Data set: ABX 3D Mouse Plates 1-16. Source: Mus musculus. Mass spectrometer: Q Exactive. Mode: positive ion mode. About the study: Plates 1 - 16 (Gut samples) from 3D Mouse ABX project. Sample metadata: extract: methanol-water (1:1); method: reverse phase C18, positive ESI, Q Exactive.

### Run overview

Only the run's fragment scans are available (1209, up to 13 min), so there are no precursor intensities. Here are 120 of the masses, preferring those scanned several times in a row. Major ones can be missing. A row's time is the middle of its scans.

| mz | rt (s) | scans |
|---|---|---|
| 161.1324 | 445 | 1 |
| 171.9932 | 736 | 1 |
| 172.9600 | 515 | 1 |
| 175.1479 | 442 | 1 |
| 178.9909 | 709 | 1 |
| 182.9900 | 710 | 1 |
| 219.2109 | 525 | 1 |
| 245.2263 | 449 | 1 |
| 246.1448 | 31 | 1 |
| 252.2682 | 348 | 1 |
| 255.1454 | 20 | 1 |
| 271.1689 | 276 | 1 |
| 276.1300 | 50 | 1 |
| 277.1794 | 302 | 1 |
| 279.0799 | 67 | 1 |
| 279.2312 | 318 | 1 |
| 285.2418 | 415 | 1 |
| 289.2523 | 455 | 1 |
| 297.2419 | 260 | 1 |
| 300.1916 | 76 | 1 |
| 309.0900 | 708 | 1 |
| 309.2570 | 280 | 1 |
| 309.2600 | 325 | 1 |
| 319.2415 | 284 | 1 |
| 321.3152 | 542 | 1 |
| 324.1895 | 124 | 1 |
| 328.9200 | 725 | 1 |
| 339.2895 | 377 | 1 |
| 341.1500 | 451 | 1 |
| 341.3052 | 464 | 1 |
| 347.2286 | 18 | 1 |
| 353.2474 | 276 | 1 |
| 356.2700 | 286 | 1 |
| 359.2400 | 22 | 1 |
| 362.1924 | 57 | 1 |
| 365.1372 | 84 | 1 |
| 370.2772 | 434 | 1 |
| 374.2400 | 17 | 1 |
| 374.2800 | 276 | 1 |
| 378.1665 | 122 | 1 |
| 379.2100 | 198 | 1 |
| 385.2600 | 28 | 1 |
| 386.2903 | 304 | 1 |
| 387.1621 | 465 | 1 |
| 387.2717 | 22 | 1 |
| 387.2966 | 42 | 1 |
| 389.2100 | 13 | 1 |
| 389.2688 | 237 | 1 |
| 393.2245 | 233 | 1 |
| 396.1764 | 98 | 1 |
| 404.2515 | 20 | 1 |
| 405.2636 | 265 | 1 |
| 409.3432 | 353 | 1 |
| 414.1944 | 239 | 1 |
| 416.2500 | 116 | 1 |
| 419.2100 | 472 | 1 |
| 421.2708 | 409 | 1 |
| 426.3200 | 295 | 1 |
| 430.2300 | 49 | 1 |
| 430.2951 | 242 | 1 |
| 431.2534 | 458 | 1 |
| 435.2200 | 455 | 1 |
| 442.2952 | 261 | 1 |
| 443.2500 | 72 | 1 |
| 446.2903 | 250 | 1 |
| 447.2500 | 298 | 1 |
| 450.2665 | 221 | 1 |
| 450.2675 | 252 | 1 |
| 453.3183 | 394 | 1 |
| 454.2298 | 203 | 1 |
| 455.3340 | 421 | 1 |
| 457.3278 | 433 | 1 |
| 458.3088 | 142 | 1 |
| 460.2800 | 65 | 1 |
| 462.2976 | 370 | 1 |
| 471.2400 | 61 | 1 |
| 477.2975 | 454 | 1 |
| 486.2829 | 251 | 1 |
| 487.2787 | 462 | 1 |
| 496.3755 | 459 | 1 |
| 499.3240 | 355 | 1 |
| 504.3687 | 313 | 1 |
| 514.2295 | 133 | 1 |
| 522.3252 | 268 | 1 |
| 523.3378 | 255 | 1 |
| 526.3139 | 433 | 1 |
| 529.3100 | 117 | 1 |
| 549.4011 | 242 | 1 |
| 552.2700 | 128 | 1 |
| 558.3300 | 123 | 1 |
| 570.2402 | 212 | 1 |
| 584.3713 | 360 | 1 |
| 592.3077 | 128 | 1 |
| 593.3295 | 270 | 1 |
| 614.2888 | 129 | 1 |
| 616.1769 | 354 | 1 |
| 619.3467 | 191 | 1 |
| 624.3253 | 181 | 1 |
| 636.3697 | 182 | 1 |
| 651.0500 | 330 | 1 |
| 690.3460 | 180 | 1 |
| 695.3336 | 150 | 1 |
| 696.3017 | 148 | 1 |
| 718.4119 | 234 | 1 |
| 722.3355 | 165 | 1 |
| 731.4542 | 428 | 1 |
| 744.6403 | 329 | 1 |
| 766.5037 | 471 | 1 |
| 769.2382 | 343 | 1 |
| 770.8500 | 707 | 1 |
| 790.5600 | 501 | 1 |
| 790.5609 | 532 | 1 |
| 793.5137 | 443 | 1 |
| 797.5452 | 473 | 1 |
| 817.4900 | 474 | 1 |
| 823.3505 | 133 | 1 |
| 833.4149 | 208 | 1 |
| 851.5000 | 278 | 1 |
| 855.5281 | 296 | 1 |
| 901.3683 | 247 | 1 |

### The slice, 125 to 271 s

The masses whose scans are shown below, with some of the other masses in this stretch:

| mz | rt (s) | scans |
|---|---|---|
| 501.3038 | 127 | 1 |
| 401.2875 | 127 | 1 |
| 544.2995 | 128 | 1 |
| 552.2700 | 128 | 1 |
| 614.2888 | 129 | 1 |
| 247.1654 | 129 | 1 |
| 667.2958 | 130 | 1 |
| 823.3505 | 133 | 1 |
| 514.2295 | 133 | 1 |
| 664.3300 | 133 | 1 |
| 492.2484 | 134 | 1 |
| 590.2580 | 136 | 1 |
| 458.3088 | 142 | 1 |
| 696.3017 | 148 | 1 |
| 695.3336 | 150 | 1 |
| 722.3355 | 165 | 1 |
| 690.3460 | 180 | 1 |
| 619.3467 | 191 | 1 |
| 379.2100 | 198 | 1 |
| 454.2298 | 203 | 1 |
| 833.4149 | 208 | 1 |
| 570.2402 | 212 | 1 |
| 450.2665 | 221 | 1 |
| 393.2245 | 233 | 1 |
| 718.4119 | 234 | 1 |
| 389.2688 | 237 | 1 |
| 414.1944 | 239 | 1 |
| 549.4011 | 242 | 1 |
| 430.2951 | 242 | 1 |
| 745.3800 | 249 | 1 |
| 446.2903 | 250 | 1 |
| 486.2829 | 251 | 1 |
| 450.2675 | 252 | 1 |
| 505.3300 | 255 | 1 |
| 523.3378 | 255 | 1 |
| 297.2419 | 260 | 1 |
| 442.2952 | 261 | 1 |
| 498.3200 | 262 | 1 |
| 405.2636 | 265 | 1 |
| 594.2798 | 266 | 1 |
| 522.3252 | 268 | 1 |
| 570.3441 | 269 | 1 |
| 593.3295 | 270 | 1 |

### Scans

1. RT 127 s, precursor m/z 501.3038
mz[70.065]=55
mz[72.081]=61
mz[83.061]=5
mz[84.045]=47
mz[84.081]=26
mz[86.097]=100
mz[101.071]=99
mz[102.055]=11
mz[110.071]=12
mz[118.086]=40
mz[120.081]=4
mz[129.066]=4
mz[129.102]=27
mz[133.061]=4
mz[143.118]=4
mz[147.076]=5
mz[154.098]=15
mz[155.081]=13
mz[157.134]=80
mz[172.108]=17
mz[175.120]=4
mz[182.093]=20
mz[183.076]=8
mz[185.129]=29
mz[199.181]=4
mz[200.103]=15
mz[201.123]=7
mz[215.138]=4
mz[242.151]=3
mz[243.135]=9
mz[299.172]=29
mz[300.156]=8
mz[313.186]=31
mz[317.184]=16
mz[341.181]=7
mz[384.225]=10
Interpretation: Likely formula C22H40N6O7 ([M+H]+, ion C22H41N6O7+). Estimated probability 0.94. Likely class: Carboxylic acids and derivatives.
Assigned peaks: m/z 70.065 C4H8N+; m/z 72.081 C4H10N+; m/z 83.061 C4H7N2+; m/z 84.045 C4H6NO+; m/z 84.081 C5H10N+; m/z 86.097 C5H12N+; m/z 101.071 C4H9N2O+; m/z 102.055 C4H8NO2+; m/z 110.071 C5H8N3+; m/z 118.086 C5H12NO2+; m/z 129.102 C6H13N2O+; m/z 143.118 C7H15N2O+; m/z 147.076 C5H11N2O3+; m/z 154.098 C7H12N3O+; m/z 155.081 C7H11N2O2+; m/z 157.134 C8H17N2O+; m/z 172.108 C7H14N3O2+; m/z 175.120 C6H15N4O2+; m/z 182.093 C8H12N3O2+; m/z 183.076 C8H11N2O3+; m/z 185.129 C9H17N2O2+; m/z 199.181 C11H23N2O+; m/z 200.103 C8H14N3O3+; m/z 201.123 C9H17N2O3+; m/z 243.135 C12H15N6+; m/z 299.172 C13H23N4O4+; m/z 300.156 C13H22N3O5+; m/z 313.186 C14H25N4O4+; m/z 341.181 C15H25N4O5+; m/z 384.225 C17H30N5O5+
Chance of each structure for C22H40N6O7 [M+H]+: 16% CCC(C)C(NC(=O)C(C)N)C(=O)NC(CCC(N)=O)C(=O)NC(C)C(=O)NC(C(=O)O)C(C)C; 6% CC(C)CC(NC(=O)C(C)N)C(=O)NC(CCC(N)=O)C(=O)NC(C)C(=O)NC(C(=O)O)C(C)C (in silico); 78% not listed

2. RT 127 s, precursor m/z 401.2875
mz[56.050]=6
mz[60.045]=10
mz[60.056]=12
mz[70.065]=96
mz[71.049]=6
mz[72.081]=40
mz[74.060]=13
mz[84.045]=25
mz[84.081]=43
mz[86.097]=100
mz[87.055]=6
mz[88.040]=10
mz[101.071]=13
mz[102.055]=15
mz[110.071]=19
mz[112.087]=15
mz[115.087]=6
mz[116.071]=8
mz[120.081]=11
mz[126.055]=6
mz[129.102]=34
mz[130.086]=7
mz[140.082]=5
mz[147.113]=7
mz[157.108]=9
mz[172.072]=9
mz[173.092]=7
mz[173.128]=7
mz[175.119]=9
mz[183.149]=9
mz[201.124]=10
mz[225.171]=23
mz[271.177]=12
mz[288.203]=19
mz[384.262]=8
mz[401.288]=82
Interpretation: [M+H]+ of C18H36N6O4: isoleucylleucylarginine, CCC(C)C(N)C(=O)NC(CC(C)C)C(=O)NC(CCCN=C(N)N)C(=O)O, or an isomer much like it. Estimated probability 0.93.
Assigned peaks: m/z 56.050 C3H6N+; m/z 60.045 C2H6NO+; m/z 70.065 C4H8N+; m/z 71.049 C4H7O+; m/z 72.081 C4H10N+; m/z 74.060 C3H8NO+; m/z 84.045 C4H6NO+; m/z 84.081 C5H10N+; m/z 86.097 C5H12N+; m/z 87.055 C3H7N2O+; m/z 88.040 C3H6NO2+; m/z 101.071 C4H9N2O+; m/z 102.055 C4H8NO2+; m/z 110.071 C5H8N3+; m/z 112.087 C5H10N3+; m/z 115.087 C5H11N2O+; m/z 116.071 C5H10NO2+; m/z 120.081 C8H10N+; m/z 126.055 C6H8NO2+; m/z 129.102 C6H13N2O+; m/z 130.086 C6H12NO2+; m/z 140.082 C6H10N3O+; m/z 147.113 C6H15N2O2+; m/z 157.108 C6H13N4O+; m/z 172.072 C6H10N3O3+; m/z 173.092 C7H13N2O3+; m/z 173.128 C8H17N2O2+; m/z 175.119 C6H15N4O2+; m/z 183.149 C10H19N2O+; m/z 201.124 C9H17N2O3+; m/z 225.171 C11H21N4O+; m/z 271.177 C12H23N4O3+; m/z 288.203 C12H26N5O3+; m/z 384.262 C18H34N5O4+; m/z 401.288 C18H37N6O4+ (precursor)

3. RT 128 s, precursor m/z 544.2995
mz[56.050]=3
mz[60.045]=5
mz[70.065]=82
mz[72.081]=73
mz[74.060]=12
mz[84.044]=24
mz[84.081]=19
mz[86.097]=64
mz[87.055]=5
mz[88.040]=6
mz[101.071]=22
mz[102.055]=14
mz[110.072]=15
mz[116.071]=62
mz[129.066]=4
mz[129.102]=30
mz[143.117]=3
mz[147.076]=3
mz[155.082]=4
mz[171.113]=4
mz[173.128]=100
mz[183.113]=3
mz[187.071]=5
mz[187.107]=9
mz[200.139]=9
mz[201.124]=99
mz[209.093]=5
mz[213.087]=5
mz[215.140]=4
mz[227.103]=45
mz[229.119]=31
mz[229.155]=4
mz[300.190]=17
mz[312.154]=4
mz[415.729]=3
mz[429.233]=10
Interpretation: Likely formula C24H41N5O9 ([M+H]+, ion C24H42N5O9+). Estimated probability 0.97.
Assigned peaks: m/z 60.045 C2H6NO+; m/z 70.065 C4H8N+; m/z 72.081 C4H10N+; m/z 74.060 C3H8NO+; m/z 84.044 C4H6NO+; m/z 84.081 C5H10N+; m/z 86.097 C5H12N+; m/z 87.055 C3H7N2O+; m/z 88.040 C3H6NO2+; m/z 101.071 C4H9N2O+; m/z 102.055 C4H8NO2+; m/z 110.072 C5H8N3+; m/z 116.071 C5H10NO2+; m/z 129.066 C5H9N2O2+; m/z 129.102 C6H13N2O+; m/z 155.082 C7H11N2O2+; m/z 173.128 C8H17N2O2+; m/z 187.071 C7H11N2O4+; m/z 187.107 C8H15N2O3+; m/z 200.139 C9H18N3O2+; m/z 201.124 C9H17N2O3+; m/z 209.093 C10H13N2O3+; m/z 213.087 C9H13N2O4+; m/z 215.140 C10H19N2O3+; m/z 227.103 C10H15N2O4+; m/z 229.119 C10H17N2O4+

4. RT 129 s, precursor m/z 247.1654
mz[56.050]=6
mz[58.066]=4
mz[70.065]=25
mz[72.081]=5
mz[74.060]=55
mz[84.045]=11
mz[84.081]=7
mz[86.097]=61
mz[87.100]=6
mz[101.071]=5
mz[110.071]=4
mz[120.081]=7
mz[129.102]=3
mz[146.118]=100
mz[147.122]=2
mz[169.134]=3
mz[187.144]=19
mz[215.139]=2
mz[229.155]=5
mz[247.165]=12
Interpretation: Level 3: related to the [M+H]+ ion of Thr-Ile, CCC(C)C(NC(=O)C(N)C(C)O)C(=O)O, with +CH2 (+14.0157 Da). 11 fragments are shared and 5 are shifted. Ion C11H23N2O4+, neutral C11H22N2O4. Most simply one more CH2 (methylated form or homolog), position undetermined. The formula is firmer than the structure.
Assigned peaks: m/z 56.050 C3H6N+; m/z 58.066 C3H8N+; m/z 70.065 C4H8N+; m/z 72.081 C4H10N+; m/z 74.060 C3H8NO+; m/z 84.045 C4H6NO+; m/z 84.081 C5H10N+; m/z 86.097 C5H12N+; m/z 101.071 C4H9N2O+; m/z 120.081 C8H10N+; m/z 129.102 C6H13N2O+; m/z 146.118 C7H16NO2+; m/z 169.134 C9H17N2O+; m/z 187.144 C9H19N2O2+; m/z 215.139 C10H19N2O3+; m/z 229.155 C11H21N2O3+; m/z 247.165 C11H23N2O4+ (precursor)

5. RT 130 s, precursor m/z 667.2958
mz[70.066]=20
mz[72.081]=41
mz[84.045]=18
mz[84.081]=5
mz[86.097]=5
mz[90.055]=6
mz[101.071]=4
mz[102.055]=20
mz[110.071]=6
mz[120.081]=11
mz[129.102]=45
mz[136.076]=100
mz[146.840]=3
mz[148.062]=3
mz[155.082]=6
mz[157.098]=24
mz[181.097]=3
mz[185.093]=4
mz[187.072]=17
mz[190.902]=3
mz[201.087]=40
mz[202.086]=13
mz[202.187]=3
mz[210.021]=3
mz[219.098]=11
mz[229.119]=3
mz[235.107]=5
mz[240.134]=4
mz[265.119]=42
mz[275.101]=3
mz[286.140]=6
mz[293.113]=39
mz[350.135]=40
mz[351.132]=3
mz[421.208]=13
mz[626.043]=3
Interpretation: Likely formula C29H42N6O12 ([M+H]+, ion C29H43N6O12+). Estimated probability 0.93.
Assigned peaks: m/z 70.066 C4H8N+; m/z 72.081 C4H10N+; m/z 84.045 C4H6NO+; m/z 84.081 C5H10N+; m/z 86.097 C5H12N+; m/z 90.055 C3H8NO2+; m/z 102.055 C4H8NO2+; m/z 110.071 C5H8N3+; m/z 120.081 C8H10N+; m/z 129.102 C6H13N2O+; m/z 136.076 C8H10NO+; m/z 155.082 C7H11N2O2+; m/z 157.098 C7H13N2O2+; m/z 187.072 C7H11N2O4+; m/z 201.087 C8H13N2O4+; m/z 202.086 C12H12NO2+; m/z 219.098 C8H15N2O5+; m/z 235.107 C12H15N2O3+; m/z 286.140 C12H20N3O5+; m/z 293.113 C14H17N2O5+; m/z 350.135 C16H20N3O6+
Chance of each structure for C29H42N6O12 [M+H]+: 18% CC(NC(=O)C(CCC(=O)O)NC(=O)C(NC(=O)CNC(=O)C(CCC(=O)O)NC(=O)C(N)Cc1ccc(O)cc1)C(C)C)C(=O)O (in silico); 82% not listed

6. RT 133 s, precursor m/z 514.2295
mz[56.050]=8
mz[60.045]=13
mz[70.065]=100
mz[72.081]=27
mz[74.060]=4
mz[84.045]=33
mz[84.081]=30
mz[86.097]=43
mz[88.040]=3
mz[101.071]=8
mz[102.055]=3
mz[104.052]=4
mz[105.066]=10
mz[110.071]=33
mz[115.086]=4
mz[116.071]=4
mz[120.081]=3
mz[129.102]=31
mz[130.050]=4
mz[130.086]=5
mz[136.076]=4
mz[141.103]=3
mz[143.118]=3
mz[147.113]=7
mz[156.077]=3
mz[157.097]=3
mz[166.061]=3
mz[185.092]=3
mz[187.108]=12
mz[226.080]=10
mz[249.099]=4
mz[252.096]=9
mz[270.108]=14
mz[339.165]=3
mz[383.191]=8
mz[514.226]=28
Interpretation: Likely formula C20H37N5O7S ([M+Na]+, ion C20H37N5NaO7S+). This ion alone may not settle the call. Estimated probability 0.91.
Assigned peaks: m/z 56.050 C3H6N+; m/z 60.045 C2H6NO+; m/z 70.065 C4H8N+; m/z 72.081 C4H10N+; m/z 74.060 C3H8NO+; m/z 84.045 C4H6NO+; m/z 84.081 C5H10N+; m/z 86.097 C5H12N+; m/z 101.071 C4H9N2O+; m/z 105.066 C3H9N2O2+; m/z 110.071 C5H8N3+; m/z 116.071 C5H10NO2+; m/z 129.102 C6H13N2O+; m/z 130.050 C5H8NO3+; m/z 130.086 C6H12NO2+; m/z 147.113 C6H15N2O2+; m/z 187.108 C8H15N2O3+; m/z 226.080 C7H13N3NaO4+; m/z 252.096 C9H15N3NaO4+; m/z 270.108 C11H16N3O5+; m/z 514.226 C20H37N5NaO7S+ (precursor)

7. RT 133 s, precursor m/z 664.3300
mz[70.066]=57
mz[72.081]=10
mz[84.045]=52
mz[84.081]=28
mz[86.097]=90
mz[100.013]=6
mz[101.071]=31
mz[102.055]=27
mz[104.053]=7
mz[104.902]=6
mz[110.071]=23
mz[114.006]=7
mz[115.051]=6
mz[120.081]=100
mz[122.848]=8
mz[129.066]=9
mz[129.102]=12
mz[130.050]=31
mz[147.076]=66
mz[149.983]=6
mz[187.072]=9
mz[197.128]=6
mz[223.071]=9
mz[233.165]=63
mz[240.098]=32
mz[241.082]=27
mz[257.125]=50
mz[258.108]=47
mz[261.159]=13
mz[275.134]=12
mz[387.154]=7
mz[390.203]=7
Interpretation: Likely formula C30H45N7O10 ([M+H]+, ion C30H46N7O10+). Estimated probability 0.93. Likely class: Polypeptides.
Assigned peaks: m/z 70.066 C4H8N+; m/z 72.081 C4H10N+; m/z 84.045 C4H6NO+; m/z 84.081 C5H10N+; m/z 86.097 C5H12N+; m/z 101.071 C4H9N2O+; m/z 102.055 C4H8NO2+; m/z 110.071 C5H8N3+; m/z 115.051 C4H7N2O2+; m/z 120.081 C8H10N+; m/z 129.066 C5H9N2O2+; m/z 129.102 C6H13N2O+; m/z 130.050 C5H8NO3+; m/z 147.076 C5H11N2O3+; m/z 187.072 C7H11N2O4+; m/z 197.128 C10H17N2O2+; m/z 233.165 C14H21N2O+; m/z 240.098 C10H14N3O4+; m/z 241.082 C10H13N2O5+; m/z 257.125 C10H17N4O4+; m/z 258.108 C10H16N3O5+; m/z 275.134 C10H19N4O5+; m/z 390.203 C20H28N3O5+
Chance of each structure for C30H45N7O10 [M+H]+: 11% CCC(C)C(NC(=O)C(N)Cc1ccccc1)C(=O)NC(CCC(=O)O)C(=O)NC(CCC(N)=O)C(=O)NC(CCC(N)=O)C(=O)O (in silico); 9% CC(C)CC(NC(=O)C(N)Cc1ccccc1)C(=O)NC(CCC(=O)O)C(=O)NC(CCC(N)=O)C(=O)NC(CCC(N)=O)C(=O)O (in silico); 80% not listed

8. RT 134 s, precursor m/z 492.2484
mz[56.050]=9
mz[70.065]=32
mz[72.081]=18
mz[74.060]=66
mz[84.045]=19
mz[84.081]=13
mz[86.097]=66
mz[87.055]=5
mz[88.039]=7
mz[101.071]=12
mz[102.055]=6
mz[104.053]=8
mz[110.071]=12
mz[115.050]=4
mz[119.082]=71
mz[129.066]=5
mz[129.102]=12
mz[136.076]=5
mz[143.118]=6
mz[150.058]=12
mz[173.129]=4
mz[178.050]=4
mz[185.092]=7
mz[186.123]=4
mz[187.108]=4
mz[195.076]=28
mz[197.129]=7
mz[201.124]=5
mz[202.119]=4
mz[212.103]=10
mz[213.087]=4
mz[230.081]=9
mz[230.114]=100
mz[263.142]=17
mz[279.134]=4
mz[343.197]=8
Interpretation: Appears at about the same time as scan 6, and together they fit one molecule, C20H37N5O7S, as [M+Na]+ there and [M+H]+ here. So this ion is probably C20H38N5O7S+.
Assigned peaks: m/z 56.050 C3H6N+; m/z 70.065 C4H8N+; m/z 72.081 C4H10N+; m/z 74.060 C3H8NO+; m/z 84.045 C4H6NO+; m/z 84.081 C5H10N+; m/z 86.097 C5H12N+; m/z 87.055 C3H7N2O+; m/z 88.039 C3H6NO2+; m/z 101.071 C4H9N2O+; m/z 102.055 C4H8NO2+; m/z 104.053 C4H10NS+; m/z 110.071 C5H8N3+; m/z 115.050 C4H7N2O2+; m/z 119.082 C4H11N2O2+; m/z 129.066 C5H9N2O2+; m/z 129.102 C6H13N2O+; m/z 136.076 C8H10NO+; m/z 143.118 C7H15N2O+; m/z 150.058 C5H12NO2S+; m/z 178.050 C9H8NO3+; m/z 185.092 C8H13N2O3+; m/z 187.108 C8H15N2O3+; m/z 195.076 C9H11N2O3+; m/z 197.129 C10H17N2O2+; m/z 201.124 C9H17N2O3+; m/z 202.119 C8H16N3O3+; m/z 212.103 C9H14N3O3+; m/z 213.087 C9H13N2O4+; m/z 230.114 C9H16N3O4+; m/z 343.197 C15H27N4O5+
Chance of each structure for C20H37N5O7S [M+H]+: 11% CSCCC(NC(=O)C(CC(C)C)NC(=O)C(CCC(N)=O)NC(=O)C(N)C(C)O)C(=O)O (in silico); 7% CCC(C)C(NC(=O)C(CCC(N)=O)NC(=O)C(N)C(C)O)C(=O)NC(CCSC)C(=O)O (in silico); 82% not listed

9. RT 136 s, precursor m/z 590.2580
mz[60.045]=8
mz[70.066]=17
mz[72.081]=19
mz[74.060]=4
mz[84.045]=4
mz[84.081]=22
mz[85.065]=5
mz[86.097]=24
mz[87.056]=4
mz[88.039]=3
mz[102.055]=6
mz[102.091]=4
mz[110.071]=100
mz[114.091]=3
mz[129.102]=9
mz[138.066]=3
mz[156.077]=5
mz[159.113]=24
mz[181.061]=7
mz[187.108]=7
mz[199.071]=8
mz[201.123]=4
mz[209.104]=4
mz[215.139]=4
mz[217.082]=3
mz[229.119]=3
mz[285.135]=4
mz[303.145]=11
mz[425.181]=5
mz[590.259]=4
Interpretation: Likely formula C26H35N7O9 ([M+H]+, ion C26H36N7O9+). Estimated probability 0.91.
Assigned peaks: m/z 60.045 C2H6NO+; m/z 70.066 C4H8N+; m/z 72.081 C4H10N+; m/z 84.045 C4H6NO+; m/z 84.081 C5H10N+; m/z 85.065 C5H9O+; m/z 86.097 C5H12N+; m/z 87.056 C3H7N2O+; m/z 102.055 C4H8NO2+; m/z 102.091 C5H12NO+; m/z 110.071 C5H8N3+; m/z 129.102 C6H13N2O+; m/z 156.077 C6H10N3O2+; m/z 159.113 C7H15N2O2+; m/z 181.061 C8H9N2O3+; m/z 187.108 C8H15N2O3+; m/z 199.071 C8H11N2O4+; m/z 215.139 C10H19N2O3+; m/z 590.259 C26H36N7O9+ (precursor)
Chance of each structure for C26H35N7O9 [M+H]+: 4% CC(NC(=O)C(NC(=O)C(N)CC(=O)O)C(C)O)C(=O)NC(Cc1cnc[nH]1)C(=O)NC(Cc1ccccc1)C(=O)O (in silico); 3% CC(NC(=O)C(CCC(=O)O)NC(=O)C(N)CO)C(=O)NC(Cc1cnc[nH]1)C(=O)NC(Cc1ccccc1)C(=O)O (in silico); 3% CC(NC(=O)C(CO)NC(=O)C(N)CCC(=O)O)C(=O)NC(Cc1cnc[nH]1)C(=O)NC(Cc1ccccc1)C(=O)O (in silico); 90% not listed

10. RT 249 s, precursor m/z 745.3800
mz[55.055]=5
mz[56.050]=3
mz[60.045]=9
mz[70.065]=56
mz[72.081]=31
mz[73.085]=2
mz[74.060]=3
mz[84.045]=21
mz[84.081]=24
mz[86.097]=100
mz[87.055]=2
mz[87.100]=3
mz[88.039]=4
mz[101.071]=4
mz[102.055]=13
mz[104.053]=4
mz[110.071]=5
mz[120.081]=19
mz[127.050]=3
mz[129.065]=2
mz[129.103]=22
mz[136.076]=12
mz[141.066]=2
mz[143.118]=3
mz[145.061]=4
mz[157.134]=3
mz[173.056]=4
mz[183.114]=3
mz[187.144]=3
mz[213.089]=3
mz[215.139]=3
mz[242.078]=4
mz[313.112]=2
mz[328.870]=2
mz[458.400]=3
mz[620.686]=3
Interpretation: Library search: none. No formula scored well. Low-mass fragments fit 136.076 C8H10NO+, 129.103 C6H13N2O+, 120.081 C8H10N+, 110.071 C5H8N3+, 102.055 C4H8NO2+, 86.097 C5H12N+, 84.081 C5H10N+, 84.045 C4H6NO+, 72.081 C4H10N+, 70.065 C4H8N+, 60.045 C2H6NO+. Possible markers: 120.081 (phenylalanine immonium), 86.097 (leucine or isoleucine immonium), 84.081 (lysine or pipecolate immonium).

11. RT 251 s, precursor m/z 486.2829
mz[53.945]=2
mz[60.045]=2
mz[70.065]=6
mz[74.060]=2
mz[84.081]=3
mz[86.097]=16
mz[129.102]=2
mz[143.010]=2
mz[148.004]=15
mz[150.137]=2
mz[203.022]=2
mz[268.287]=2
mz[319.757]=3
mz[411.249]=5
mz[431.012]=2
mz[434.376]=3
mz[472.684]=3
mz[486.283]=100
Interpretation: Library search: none. No formula scored well. Low-mass fragments fit 129.102 C6H13N2O+, 86.097 C5H12N+, 84.081 C5H10N+, 74.060 C3H8NO+, 70.065 C4H8N+, 60.045 C2H6NO+. Possible markers: 86.097 (leucine or isoleucine immonium), 84.081 (lysine or pipecolate immonium), 70.065 (proline immonium).

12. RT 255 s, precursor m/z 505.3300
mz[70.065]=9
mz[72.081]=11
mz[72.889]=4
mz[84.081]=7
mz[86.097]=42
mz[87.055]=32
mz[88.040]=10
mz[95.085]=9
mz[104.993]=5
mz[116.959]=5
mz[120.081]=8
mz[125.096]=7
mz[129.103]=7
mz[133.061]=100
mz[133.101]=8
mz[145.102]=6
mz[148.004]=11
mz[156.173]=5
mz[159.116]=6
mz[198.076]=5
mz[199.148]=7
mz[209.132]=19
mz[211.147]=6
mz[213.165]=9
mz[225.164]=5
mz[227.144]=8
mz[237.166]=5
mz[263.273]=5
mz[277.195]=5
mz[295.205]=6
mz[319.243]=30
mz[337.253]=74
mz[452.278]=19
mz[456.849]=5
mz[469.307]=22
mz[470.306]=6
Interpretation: [M+H-H2O]+ of C28H46N2O7; a weak lead is Asn-CA, CC(CCC(=O)NC(CC(N)=O)C(=O)O)C1CCC2C3C(O)CC4CC(O)CCC4(C)C3CC(O)C12C or something close to it. Estimated probability 0.57.
Assigned peaks: m/z 70.065 C4H8N+; m/z 72.081 C4H10N+; m/z 84.081 C5H10N+; m/z 86.097 C5H12N+; m/z 87.055 C3H7N2O+; m/z 88.040 C3H6NO2+; m/z 95.085 C7H11+; m/z 120.081 C8H10N+; m/z 125.096 C8H13O+; m/z 129.103 C6H13N2O+; m/z 133.061 C4H9N2O3+; m/z 133.101 C10H13+; m/z 145.102 C11H13+; m/z 159.116 C12H15+; m/z 198.076 C9H12NO4+; m/z 199.148 C15H19+; m/z 209.132 C16H17+; m/z 211.147 C16H19+; m/z 213.165 C16H21+; m/z 225.164 C17H21+; m/z 227.144 C16H19O+; m/z 263.273 C19H35+; m/z 277.195 C21H25+; m/z 295.205 C21H27O+; m/z 337.253 C24H33O+; m/z 469.307 C28H41N2O4+
Chance of each structure: 19% Asn-CA, CC(CCC(=O)NC(CC(N)=O)C(=O)O)C1CCC2C3C(O)CC4CC(O)CCC4(C)C3CC(O)C12C as [M+H-H2O]+; 3% CC(CCC(=O)NC(CC(N)=O)C(=O)O)C1CCC2C3C=CC4CC(O)CCC4(C)C3CC(O)C12C as [M+H]+ (in silico); 78% not listed

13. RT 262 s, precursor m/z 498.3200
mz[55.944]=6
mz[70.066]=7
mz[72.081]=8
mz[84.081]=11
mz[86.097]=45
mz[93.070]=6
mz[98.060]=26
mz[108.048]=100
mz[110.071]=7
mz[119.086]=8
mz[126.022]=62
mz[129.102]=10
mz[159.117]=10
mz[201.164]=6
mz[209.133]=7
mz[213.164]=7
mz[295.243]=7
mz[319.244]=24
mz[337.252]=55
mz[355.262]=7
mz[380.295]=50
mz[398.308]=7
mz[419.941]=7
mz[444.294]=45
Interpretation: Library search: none. No formula scored well. Low-mass fragments fit 159.117 C12H15+, 129.102 C6H13N2O+, 119.086 C9H11+, 110.071 C5H8N3+, 98.060 C5H8NO+, 93.070 C7H9+, 86.097 C5H12N+, 84.081 C5H10N+, 72.081 C4H10N+, 70.066 C4H8N+. Possible markers: 86.097 (leucine or isoleucine immonium).

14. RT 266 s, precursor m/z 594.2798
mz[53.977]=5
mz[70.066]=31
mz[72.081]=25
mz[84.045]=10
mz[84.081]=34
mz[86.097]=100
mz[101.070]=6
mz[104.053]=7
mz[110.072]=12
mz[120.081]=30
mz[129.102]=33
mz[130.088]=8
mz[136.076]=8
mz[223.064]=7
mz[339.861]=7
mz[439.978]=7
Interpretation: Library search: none. No formula scored well. Low-mass fragments fit 136.076 C8H10NO+, 129.102 C6H13N2O+, 120.081 C8H10N+, 101.070 C4H9N2O+, 86.097 C5H12N+, 84.081 C5H10N+, 84.045 C4H6NO+, 72.081 C4H10N+, 70.066 C4H8N+. Possible markers: 120.081 (phenylalanine immonium), 86.097 (leucine or isoleucine immonium), 84.081 (lysine or pipecolate immonium).

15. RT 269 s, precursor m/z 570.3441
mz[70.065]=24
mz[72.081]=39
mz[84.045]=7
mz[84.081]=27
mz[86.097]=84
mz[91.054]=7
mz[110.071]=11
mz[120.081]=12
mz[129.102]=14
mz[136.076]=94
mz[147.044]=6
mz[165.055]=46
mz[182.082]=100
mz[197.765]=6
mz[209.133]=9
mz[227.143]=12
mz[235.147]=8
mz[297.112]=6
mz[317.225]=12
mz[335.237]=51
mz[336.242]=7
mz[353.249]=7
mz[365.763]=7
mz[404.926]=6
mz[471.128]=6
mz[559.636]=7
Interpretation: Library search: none. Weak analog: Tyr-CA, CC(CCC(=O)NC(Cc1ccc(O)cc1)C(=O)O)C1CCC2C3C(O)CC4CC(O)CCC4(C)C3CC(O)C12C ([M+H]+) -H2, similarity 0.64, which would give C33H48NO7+. No formula scored well. Low-mass fragments fit 136.076 C8H10NO+, 129.102 C6H13N2O+, 120.081 C8H10N+, 110.071 C5H8N3+, 91.054 C7H7+, 86.097 C5H12N+, 84.081 C5H10N+, 84.045 C4H6NO+, 72.081 C4H10N+, 70.065 C4H8N+. Possible markers: 136.076 (tyrosine immonium), 86.097 (leucine or isoleucine immonium), 84.081 (lysine or pipecolate immonium).

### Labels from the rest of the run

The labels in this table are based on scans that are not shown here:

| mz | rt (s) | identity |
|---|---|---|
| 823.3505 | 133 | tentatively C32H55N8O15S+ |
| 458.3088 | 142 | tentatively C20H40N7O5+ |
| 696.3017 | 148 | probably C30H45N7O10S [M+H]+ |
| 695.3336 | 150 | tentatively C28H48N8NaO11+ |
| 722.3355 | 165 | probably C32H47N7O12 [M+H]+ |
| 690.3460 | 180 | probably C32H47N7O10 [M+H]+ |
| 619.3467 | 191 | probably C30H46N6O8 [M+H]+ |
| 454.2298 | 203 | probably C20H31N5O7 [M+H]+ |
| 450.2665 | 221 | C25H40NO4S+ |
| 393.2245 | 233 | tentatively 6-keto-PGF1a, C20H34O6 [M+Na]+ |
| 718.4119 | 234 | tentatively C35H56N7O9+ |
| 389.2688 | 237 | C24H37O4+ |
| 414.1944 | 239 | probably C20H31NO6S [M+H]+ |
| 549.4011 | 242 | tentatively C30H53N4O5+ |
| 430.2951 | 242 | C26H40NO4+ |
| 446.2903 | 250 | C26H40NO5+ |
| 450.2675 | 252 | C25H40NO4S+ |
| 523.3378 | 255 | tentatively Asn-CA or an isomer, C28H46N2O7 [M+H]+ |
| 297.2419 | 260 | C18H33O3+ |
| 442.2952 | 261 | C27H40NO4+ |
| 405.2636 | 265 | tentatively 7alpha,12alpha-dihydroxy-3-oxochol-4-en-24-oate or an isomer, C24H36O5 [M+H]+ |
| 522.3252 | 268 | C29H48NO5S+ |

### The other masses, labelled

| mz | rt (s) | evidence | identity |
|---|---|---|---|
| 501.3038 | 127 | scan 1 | probably C22H40N6O7 [M+H]+ |
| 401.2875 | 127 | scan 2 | isoleucylleucylarginine or an isomer, C18H36N6O4 [M+H]+ |
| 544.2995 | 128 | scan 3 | probably C24H41N5O9 [M+H]+ |
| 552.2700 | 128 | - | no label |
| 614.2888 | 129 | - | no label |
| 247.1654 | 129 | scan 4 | probably C11H22N2O4 [M+H]+ |
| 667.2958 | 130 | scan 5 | probably C29H42N6O12 [M+H]+ |
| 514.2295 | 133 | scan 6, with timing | probably [M+Na]+ of the molecule that gives 492.2484 (C20H37N5O7S) |
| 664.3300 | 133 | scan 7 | probably C30H45N7O10 [M+H]+ |
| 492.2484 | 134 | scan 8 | probably C20H37N5O7S [M+H]+ |
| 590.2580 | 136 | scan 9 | probably C26H35N7O9 [M+H]+ |
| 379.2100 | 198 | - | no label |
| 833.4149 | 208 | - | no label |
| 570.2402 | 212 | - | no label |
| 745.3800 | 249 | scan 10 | no label |
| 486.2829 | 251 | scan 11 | no label |
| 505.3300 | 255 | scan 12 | tentatively Asn-CA or an isomer, C28H46N2O7 [M+H-H2O]+ |
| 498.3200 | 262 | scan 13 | no label |
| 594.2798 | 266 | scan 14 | no label |
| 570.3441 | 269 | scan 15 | no label |
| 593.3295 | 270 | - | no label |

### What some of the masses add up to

- At 134 s, 2 masses probably come from one molecule, C20H37N5O7S: 492.2484 [M+H]+ and 514.2295 [M+Na]+.